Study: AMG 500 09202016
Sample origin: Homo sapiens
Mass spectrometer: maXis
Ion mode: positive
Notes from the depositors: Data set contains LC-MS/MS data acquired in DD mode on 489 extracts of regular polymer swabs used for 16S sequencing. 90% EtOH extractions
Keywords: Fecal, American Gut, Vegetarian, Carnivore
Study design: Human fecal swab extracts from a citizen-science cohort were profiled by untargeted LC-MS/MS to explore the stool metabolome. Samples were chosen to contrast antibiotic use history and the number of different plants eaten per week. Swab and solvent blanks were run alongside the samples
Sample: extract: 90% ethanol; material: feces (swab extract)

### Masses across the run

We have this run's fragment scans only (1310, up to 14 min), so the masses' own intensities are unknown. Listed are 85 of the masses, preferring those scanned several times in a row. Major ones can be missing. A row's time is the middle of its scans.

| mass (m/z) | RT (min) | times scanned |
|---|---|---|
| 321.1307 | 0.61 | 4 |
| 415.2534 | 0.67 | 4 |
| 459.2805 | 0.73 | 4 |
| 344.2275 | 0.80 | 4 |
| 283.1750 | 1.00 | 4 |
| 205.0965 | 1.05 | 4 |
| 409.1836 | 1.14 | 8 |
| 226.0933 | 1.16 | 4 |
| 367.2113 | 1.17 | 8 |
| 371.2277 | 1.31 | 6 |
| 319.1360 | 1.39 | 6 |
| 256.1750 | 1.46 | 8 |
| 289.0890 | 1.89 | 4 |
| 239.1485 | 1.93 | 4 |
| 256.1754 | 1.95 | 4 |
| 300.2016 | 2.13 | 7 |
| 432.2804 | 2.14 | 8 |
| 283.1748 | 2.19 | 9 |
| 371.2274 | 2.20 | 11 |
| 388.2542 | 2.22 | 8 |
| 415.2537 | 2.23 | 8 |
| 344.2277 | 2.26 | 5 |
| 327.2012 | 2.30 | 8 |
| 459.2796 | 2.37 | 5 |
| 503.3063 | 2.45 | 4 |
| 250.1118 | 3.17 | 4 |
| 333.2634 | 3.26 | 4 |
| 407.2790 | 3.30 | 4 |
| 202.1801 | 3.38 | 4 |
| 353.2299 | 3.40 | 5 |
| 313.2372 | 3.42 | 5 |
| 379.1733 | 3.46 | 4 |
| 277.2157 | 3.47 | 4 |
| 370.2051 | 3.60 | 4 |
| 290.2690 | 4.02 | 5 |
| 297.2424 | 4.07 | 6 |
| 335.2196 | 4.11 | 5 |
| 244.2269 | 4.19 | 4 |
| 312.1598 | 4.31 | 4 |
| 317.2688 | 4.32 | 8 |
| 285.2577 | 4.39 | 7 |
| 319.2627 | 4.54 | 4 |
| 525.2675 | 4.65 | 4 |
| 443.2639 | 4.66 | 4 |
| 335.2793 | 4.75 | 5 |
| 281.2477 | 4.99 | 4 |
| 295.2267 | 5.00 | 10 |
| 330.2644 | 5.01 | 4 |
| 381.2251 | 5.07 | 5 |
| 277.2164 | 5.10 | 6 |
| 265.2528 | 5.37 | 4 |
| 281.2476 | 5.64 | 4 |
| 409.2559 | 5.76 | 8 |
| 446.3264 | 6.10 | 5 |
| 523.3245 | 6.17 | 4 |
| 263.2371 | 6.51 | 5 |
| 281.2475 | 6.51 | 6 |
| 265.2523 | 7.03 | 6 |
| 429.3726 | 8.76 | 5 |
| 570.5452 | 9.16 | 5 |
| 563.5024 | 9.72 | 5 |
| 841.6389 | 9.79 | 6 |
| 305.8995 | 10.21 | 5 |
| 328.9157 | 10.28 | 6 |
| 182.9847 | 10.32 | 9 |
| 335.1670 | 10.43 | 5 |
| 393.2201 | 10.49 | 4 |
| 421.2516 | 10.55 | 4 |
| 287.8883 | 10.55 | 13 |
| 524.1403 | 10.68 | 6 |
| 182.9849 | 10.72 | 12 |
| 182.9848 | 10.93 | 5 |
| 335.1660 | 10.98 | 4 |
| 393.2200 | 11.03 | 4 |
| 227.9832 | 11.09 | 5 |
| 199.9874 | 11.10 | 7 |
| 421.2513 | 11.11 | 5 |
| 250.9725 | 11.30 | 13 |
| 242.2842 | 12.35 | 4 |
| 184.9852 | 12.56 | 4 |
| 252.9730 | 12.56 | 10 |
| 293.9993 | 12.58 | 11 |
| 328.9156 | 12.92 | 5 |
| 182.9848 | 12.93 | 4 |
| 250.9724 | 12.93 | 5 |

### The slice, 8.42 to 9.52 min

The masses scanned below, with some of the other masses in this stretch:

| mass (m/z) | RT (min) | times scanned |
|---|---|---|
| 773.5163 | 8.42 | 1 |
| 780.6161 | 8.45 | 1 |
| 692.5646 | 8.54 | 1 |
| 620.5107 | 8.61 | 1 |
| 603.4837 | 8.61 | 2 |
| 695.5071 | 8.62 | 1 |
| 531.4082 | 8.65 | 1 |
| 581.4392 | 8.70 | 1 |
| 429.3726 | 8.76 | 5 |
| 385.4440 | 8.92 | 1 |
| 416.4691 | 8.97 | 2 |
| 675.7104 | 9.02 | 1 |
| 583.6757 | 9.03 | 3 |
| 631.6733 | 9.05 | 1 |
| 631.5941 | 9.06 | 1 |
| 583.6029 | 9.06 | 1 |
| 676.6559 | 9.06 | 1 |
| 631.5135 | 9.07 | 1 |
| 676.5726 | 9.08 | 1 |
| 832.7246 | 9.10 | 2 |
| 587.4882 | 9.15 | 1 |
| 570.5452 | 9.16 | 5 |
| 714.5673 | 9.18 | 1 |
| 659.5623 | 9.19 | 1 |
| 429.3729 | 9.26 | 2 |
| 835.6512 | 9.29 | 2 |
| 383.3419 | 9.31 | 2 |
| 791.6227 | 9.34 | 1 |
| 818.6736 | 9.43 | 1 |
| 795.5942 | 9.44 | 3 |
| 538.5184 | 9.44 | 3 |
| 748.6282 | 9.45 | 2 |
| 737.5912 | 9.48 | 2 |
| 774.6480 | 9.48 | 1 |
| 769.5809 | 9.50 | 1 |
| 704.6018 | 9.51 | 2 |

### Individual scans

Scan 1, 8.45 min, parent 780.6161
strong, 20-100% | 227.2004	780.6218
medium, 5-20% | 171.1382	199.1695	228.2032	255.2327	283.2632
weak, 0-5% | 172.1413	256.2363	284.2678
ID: Tentative composition C42H86NO11+. This scan alone may not settle the call. Confidence 0.62.
Peak assignments: 780.6218 = C42H86NO11+ (precursor); 227.2004 = C14H27O2+; 171.1382 = C10H19O2+
Structure candidates for C42H82O11 [M+NH4]+, most likely first: CCCCCCCCCCCCCC(=O)OCCOCCOCCOCCOCCOCCOCCOCCOC(=O)CCCCCCCCCCC (in silico), p=0.12; other, p=0.88

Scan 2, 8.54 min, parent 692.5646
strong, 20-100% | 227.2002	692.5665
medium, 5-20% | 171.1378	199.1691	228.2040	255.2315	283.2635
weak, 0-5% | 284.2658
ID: Tentative composition C38H78NO9+. This scan alone may not settle the call. Confidence 0.57.
Peak assignments: 692.5665 = C38H78NO9+ (precursor); 255.2315 = C16H31O2+; 227.2002 = C14H27O2+; 199.1691 = C12H23O2+; 171.1378 = C10H19O2+
Structure candidates for C38H74O9 [M+NH4]+, most likely first: CCCCCCCCCCCCCC(=O)OCCOCCOCCOCCOCCOCCOC(=O)CCCCCCCCCCC (in silico), p=0.12; other, p=0.88

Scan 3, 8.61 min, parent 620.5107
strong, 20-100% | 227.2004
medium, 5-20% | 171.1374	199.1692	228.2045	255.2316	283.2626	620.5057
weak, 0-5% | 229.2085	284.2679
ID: Tentatively CCCCCCCCCCCCCCCC(=O)OCCOCCOCCOCCOCCOC(=O)CCCCCCC or a related isomer (C34H66O8, [M+NH4]+). Confidence 0.52. Likely class: Fatty Acyls.
Peak assignments: 620.5057 = C34H70NO8+ (precursor); 283.2626 = C18H35O2+; 255.2316 = C16H31O2+; 227.2004 = C14H27O2+; 199.1692 = C12H23O2+; 171.1374 = C10H19O2+

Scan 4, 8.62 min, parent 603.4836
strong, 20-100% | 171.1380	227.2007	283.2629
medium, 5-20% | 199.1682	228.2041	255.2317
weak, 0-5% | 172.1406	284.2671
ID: Appears at about the same time as scan 3, and together they fit one molecule, C34H66O8, as [M+NH4]+ there and [M+H]+ here. That would make the ion C34H67O8+.

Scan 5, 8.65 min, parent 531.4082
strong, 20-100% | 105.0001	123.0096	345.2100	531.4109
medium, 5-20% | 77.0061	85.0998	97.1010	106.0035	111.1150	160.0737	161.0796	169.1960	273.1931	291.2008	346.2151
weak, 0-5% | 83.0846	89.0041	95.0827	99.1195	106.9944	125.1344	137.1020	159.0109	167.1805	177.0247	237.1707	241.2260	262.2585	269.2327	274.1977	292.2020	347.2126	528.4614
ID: Likely formula C30H58O5S ([M+H]+, ion C30H59O5S+). This scan alone may not settle the call. Confidence 0.82.
Peak assignments: 531.4109 = C30H59O5S+ (precursor); 161.0796 = C7H13O4+; 159.0109 = C6H7O3S+; 123.0096 = C3H7O3S+; 105.0001 = C3H5O2S+; 97.1010 = C7H13+; 77.0061 = C2H5OS+
Structure candidates for C30H58O5S [M+H]+, most likely first: Didodecyl 3,3'-sulphinylbispropionate, CCCCCCCCCCCCOC(=O)CC[S+]([O-])CCC(=O)OCCCCCCCCCCCC, p=0.19; CCCCCCCCCCCCOC(=O)CCSCCC(=O)OCCCCCCC(O)CCCCC, p=0.11; other, p=0.70

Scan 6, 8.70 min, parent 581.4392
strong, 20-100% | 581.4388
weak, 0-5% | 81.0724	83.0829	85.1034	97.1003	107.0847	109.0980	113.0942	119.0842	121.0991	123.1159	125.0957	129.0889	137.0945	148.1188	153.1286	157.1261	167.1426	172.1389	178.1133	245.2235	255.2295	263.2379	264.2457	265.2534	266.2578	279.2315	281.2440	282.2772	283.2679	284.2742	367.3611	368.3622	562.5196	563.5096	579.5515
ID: Small ions: 167.1426 C11H19O+, 125.0957 C8H13O+, 123.1159 C9H15+, 107.0847 C8H11+, 97.1003 C7H13+.

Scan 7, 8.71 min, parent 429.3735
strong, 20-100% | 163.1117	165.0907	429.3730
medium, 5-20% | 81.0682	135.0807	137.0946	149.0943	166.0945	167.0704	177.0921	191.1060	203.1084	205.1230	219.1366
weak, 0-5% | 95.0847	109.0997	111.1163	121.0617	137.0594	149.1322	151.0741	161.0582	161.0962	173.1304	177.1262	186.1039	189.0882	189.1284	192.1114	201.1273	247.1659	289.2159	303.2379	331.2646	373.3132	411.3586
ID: The ion is C29H49O2+. Confidence 0.99. Likely class: Prenol lipids.
Peak assignments: 429.3730 = C29H49O2+ (precursor); 219.1366 = C14H19O2+; 191.1060 = C12H15O2+; 165.0907 = C10H13O2+; 163.1117 = C11H15O+; 151.0741 = C9H11O2+; 137.0946 = C9H13O+; 135.0807 = C9H11O+; 95.0847 = C7H11+
Structure candidates, most likely first: Cc1c(C)c2c(c(C)c1O)C=CC(C)(CCCC(C)CCCC(C)CCCC(C)C)O2 as [M+H]+, p=0.12; Tocopherylquinone, CC1=C(C)C(=O)C(CCC(C)(O)CCCC(C)CCCC(C)CCCC(C)C)=C(C)C1=O as [M+H-H2O]+, p=0.09; Cc1c(C)c2c(c(C)c1O)CCC(C)(CCCC(C)CCCC(C)CCCC(C)(C)O)O2 as [M+H-H2O]+, p=0.04; 13-hydroxy-alpha-tocopherol, Cc1c(C)c2c(c(C)c1O)CCC(C)(CCCC(C)CCCC(C)CCCC(C)CO)O2 as [M+H-H2O]+, p=0.03; other, p=0.72

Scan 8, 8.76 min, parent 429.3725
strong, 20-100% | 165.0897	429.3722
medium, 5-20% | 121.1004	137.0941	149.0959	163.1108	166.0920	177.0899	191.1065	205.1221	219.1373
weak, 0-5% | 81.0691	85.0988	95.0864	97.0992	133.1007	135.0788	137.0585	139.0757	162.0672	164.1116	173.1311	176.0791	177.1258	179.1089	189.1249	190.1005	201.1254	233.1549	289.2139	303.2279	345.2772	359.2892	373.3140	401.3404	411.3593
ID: The ion is C29H49O2+. Confidence 0.99. Likely class: Prenol lipids.
Peak assignments: 429.3722 = C29H49O2+ (precursor); 289.2139 = C19H29O2+ (C10H20 lost); 219.1373 = C14H19O2+; 205.1221 = C13H17O2+; 191.1065 = C12H15O2+; 177.0899 = C11H13O2+; 165.0897 = C10H13O2+; 163.1108 = C11H15O+; 149.0959 = C10H13O+; 121.1004 = C9H13+
Structure candidates, most likely first: Cc1c(C)c2c(c(C)c1O)C=CC(C)(CCCC(C)CCCC(C)CCCC(C)C)O2 as [M+H]+, p=0.12; Tocopherylquinone, CC1=C(C)C(=O)C(CCC(C)(O)CCCC(C)CCCC(C)CCCC(C)C)=C(C)C1=O as [M+H-H2O]+, p=0.09; Cc1c(C)c2c(c(C)c1O)CCC(C)(CCCC(C)CCCC(C)CCCC(C)(C)O)O2 as [M+H-H2O]+, p=0.04; 13-hydroxy-alpha-tocopherol, Cc1c(C)c2c(c(C)c1O)CCC(C)(CCCC(C)CCCC(C)CCCC(C)CO)O2 as [M+H-H2O]+, p=0.03; other, p=0.72

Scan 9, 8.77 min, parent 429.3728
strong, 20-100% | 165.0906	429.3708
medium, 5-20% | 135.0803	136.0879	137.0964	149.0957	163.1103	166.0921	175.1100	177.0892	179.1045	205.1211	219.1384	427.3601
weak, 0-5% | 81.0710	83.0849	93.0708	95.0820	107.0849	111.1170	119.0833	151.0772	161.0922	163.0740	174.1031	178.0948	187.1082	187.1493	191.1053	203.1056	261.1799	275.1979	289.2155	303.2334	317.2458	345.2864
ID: The ion is C29H49O2+. Confidence 0.98. Likely class: Prenol lipids.
Peak assignments: 429.3708 = C29H49O2+ (precursor); 205.1211 = C13H17O2+; 203.1056 = C13H15O2+; 191.1053 = C12H15O2+; 175.1100 = C12H15O+; 165.0906 = C10H13O2+; 163.1103 = C11H15O+; 149.0957 = C10H13O+; 137.0964 = C9H13O+; 135.0803 = C9H11O+
Structure candidates for C29H48O2 [M+H]+, most likely first: Cc1c(C)c2c(c(C)c1O)CCC(C)(C=CCC(C)CCCC(C)CCCC(C)C)O2, p=0.26; other, p=0.74

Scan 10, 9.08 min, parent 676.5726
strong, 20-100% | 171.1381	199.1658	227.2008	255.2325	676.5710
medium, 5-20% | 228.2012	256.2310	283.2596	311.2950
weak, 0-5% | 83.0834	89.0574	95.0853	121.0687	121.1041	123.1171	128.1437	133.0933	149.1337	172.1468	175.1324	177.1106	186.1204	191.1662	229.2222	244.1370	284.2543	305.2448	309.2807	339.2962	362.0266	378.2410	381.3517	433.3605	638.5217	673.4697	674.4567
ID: The ion is C38H78NO8+. This scan alone may not settle the call.

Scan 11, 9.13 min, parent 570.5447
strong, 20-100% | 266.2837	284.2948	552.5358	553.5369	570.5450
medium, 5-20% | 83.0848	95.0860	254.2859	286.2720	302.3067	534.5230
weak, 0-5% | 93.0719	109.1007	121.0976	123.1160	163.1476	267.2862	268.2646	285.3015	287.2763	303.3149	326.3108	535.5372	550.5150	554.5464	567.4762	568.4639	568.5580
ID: Tentative composition C35H72NO4+. This ion alone may not settle the call.

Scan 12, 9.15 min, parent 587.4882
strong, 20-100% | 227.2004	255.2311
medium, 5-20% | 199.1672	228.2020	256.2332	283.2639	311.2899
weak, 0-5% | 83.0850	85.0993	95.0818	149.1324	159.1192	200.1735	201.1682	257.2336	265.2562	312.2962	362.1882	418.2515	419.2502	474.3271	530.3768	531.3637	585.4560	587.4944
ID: Tentative formulas, best first: C34H67O7+ 0.25.

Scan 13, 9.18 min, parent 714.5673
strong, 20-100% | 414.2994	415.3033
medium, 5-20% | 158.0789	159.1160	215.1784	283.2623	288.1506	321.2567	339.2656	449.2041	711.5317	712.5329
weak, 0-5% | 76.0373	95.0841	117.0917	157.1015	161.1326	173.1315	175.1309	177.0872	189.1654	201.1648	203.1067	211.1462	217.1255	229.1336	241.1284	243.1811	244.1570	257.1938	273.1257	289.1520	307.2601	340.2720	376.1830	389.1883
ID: Likely formula C44H75NO6 ([M+H]+, ion C44H76NO6+). Confidence 0.74. Likely class: Steroids and steroid derivatives.
Peak assignments: 414.2994 = C26H40NO3+; 339.2656 = C24H35O+; 321.2567 = C24H33+; 283.2623 = C18H35O2+; 273.1257 = C20H17O+; 215.1784 = C16H23+; 203.1067 = C13H15O2+; 173.1315 = C13H17+; 161.1326 = C12H17+; 159.1160 = C12H15+

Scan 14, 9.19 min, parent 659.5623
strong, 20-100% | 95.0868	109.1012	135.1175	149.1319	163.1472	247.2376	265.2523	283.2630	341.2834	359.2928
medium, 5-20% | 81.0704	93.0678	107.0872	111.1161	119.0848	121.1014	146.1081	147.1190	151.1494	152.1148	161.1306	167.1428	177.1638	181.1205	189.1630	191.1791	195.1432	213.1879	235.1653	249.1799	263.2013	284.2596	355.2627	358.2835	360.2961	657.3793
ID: Likely formula C42H74O5 ([M+H]+, ion C42H75O5+). Confidence 0.84. Likely class: Steroids and steroid derivatives.
Peak assignments: 359.2928 = C24H39O2+; 355.2627 = C24H35O2+; 341.2834 = C24H37O+; 283.2630 = C18H35O2+; 265.2523 = C18H33O+; 191.1791 = C14H23+; 189.1630 = C14H21+; 177.1638 = C13H21+; 167.1428 = C11H19O+; 163.1472 = C12H19+; 149.1319 = C11H17+; 121.1014 = C9H13+; 119.0848 = C9H11+; 111.1161 = C8H15+; 109.1012 = C8H13+; 81.0704 = C6H9+

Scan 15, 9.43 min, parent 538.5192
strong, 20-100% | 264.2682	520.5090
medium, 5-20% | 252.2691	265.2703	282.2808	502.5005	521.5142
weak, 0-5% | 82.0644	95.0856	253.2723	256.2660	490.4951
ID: [M+H]+ of Cer 18:1;O2/16:0, C34H67NO3; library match, given at the level the spectrum supports. Double-bond positions are not determined. (ceramide).
Peak assignments: 490.4951 = C33H64NO+ (CH4O2 lost); 264.2682 = C18H34N+

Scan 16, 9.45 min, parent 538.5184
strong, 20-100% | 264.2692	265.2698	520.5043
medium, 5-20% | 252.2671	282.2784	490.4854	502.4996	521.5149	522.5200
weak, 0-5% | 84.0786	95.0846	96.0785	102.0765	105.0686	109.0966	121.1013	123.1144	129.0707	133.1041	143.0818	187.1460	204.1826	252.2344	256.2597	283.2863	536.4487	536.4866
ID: The fragments point to ceramide: Cer 18:1;O2/16:0, C34H67NO3, [M+H]+.
Peak assignments: 282.2784 = C18H36NO+; 252.2671 = C17H34N+

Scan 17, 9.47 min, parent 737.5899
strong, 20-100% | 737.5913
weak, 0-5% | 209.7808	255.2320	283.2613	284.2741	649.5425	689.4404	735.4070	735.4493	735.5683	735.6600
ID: Tentative composition C44H81O8+. This scan alone may not settle the call.

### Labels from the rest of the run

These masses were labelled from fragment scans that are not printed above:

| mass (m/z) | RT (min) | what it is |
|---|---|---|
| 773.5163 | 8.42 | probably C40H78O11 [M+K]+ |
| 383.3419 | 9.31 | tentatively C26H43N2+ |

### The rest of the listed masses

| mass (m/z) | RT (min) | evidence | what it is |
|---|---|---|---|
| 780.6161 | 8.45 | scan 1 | tentatively C42H86NO11+ |
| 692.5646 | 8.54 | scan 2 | tentatively C38H78NO9+ |
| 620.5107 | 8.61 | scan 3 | tentatively CCCCCCCCCCCCCCCC(=O)OCCOCCOCCOCCOCCOC(=O)CCCCCCC or an isomer, C34H66O8 [M+NH4]+, usually a lab contaminant |
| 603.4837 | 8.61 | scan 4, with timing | probably [M+H]+ of the molecule that gives 620.5107 (C34H66O8), usually a lab contaminant |
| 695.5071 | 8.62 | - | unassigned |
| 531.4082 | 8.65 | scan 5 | probably C30H58O5S [M+H]+ |
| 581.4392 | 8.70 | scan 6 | unassigned |
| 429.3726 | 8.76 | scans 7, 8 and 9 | C29H49O2+ |
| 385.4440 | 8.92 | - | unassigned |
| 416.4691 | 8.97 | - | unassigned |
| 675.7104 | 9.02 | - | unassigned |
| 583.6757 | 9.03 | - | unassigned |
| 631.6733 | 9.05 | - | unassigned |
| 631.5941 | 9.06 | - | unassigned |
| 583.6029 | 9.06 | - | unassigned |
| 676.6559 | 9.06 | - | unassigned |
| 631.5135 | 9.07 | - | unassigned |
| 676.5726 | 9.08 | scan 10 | probably C38H78NO8+ |
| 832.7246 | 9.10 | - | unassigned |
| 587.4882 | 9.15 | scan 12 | unassigned |
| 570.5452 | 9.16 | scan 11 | tentatively C35H72NO4+ |
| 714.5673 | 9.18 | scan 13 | probably C44H75NO6 [M+H]+ |
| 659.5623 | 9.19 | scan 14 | probably C42H74O5 [M+H]+ |
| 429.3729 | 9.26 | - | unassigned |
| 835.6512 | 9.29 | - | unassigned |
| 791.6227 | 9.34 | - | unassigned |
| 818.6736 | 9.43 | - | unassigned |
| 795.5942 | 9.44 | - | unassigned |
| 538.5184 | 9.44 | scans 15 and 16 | putatively Cer 18:1;O2/16:0, C34H67NO3 [M+H]+ |
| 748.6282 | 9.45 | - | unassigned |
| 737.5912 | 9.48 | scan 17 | tentatively C44H81O8+ |
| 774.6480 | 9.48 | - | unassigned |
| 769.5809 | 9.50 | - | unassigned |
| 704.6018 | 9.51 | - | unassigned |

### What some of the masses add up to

- At 8.61 min, 2 masses probably come from one molecule, tentatively CCCCCCCCCCCCCCCC(=O)OCCOCCOCCOCCOCCOC(=O)CCCCCCC or an isomer (C34H66O8), usually a lab contaminant: 620.5107 [M+NH4]+ and 603.4837 [M+H]+.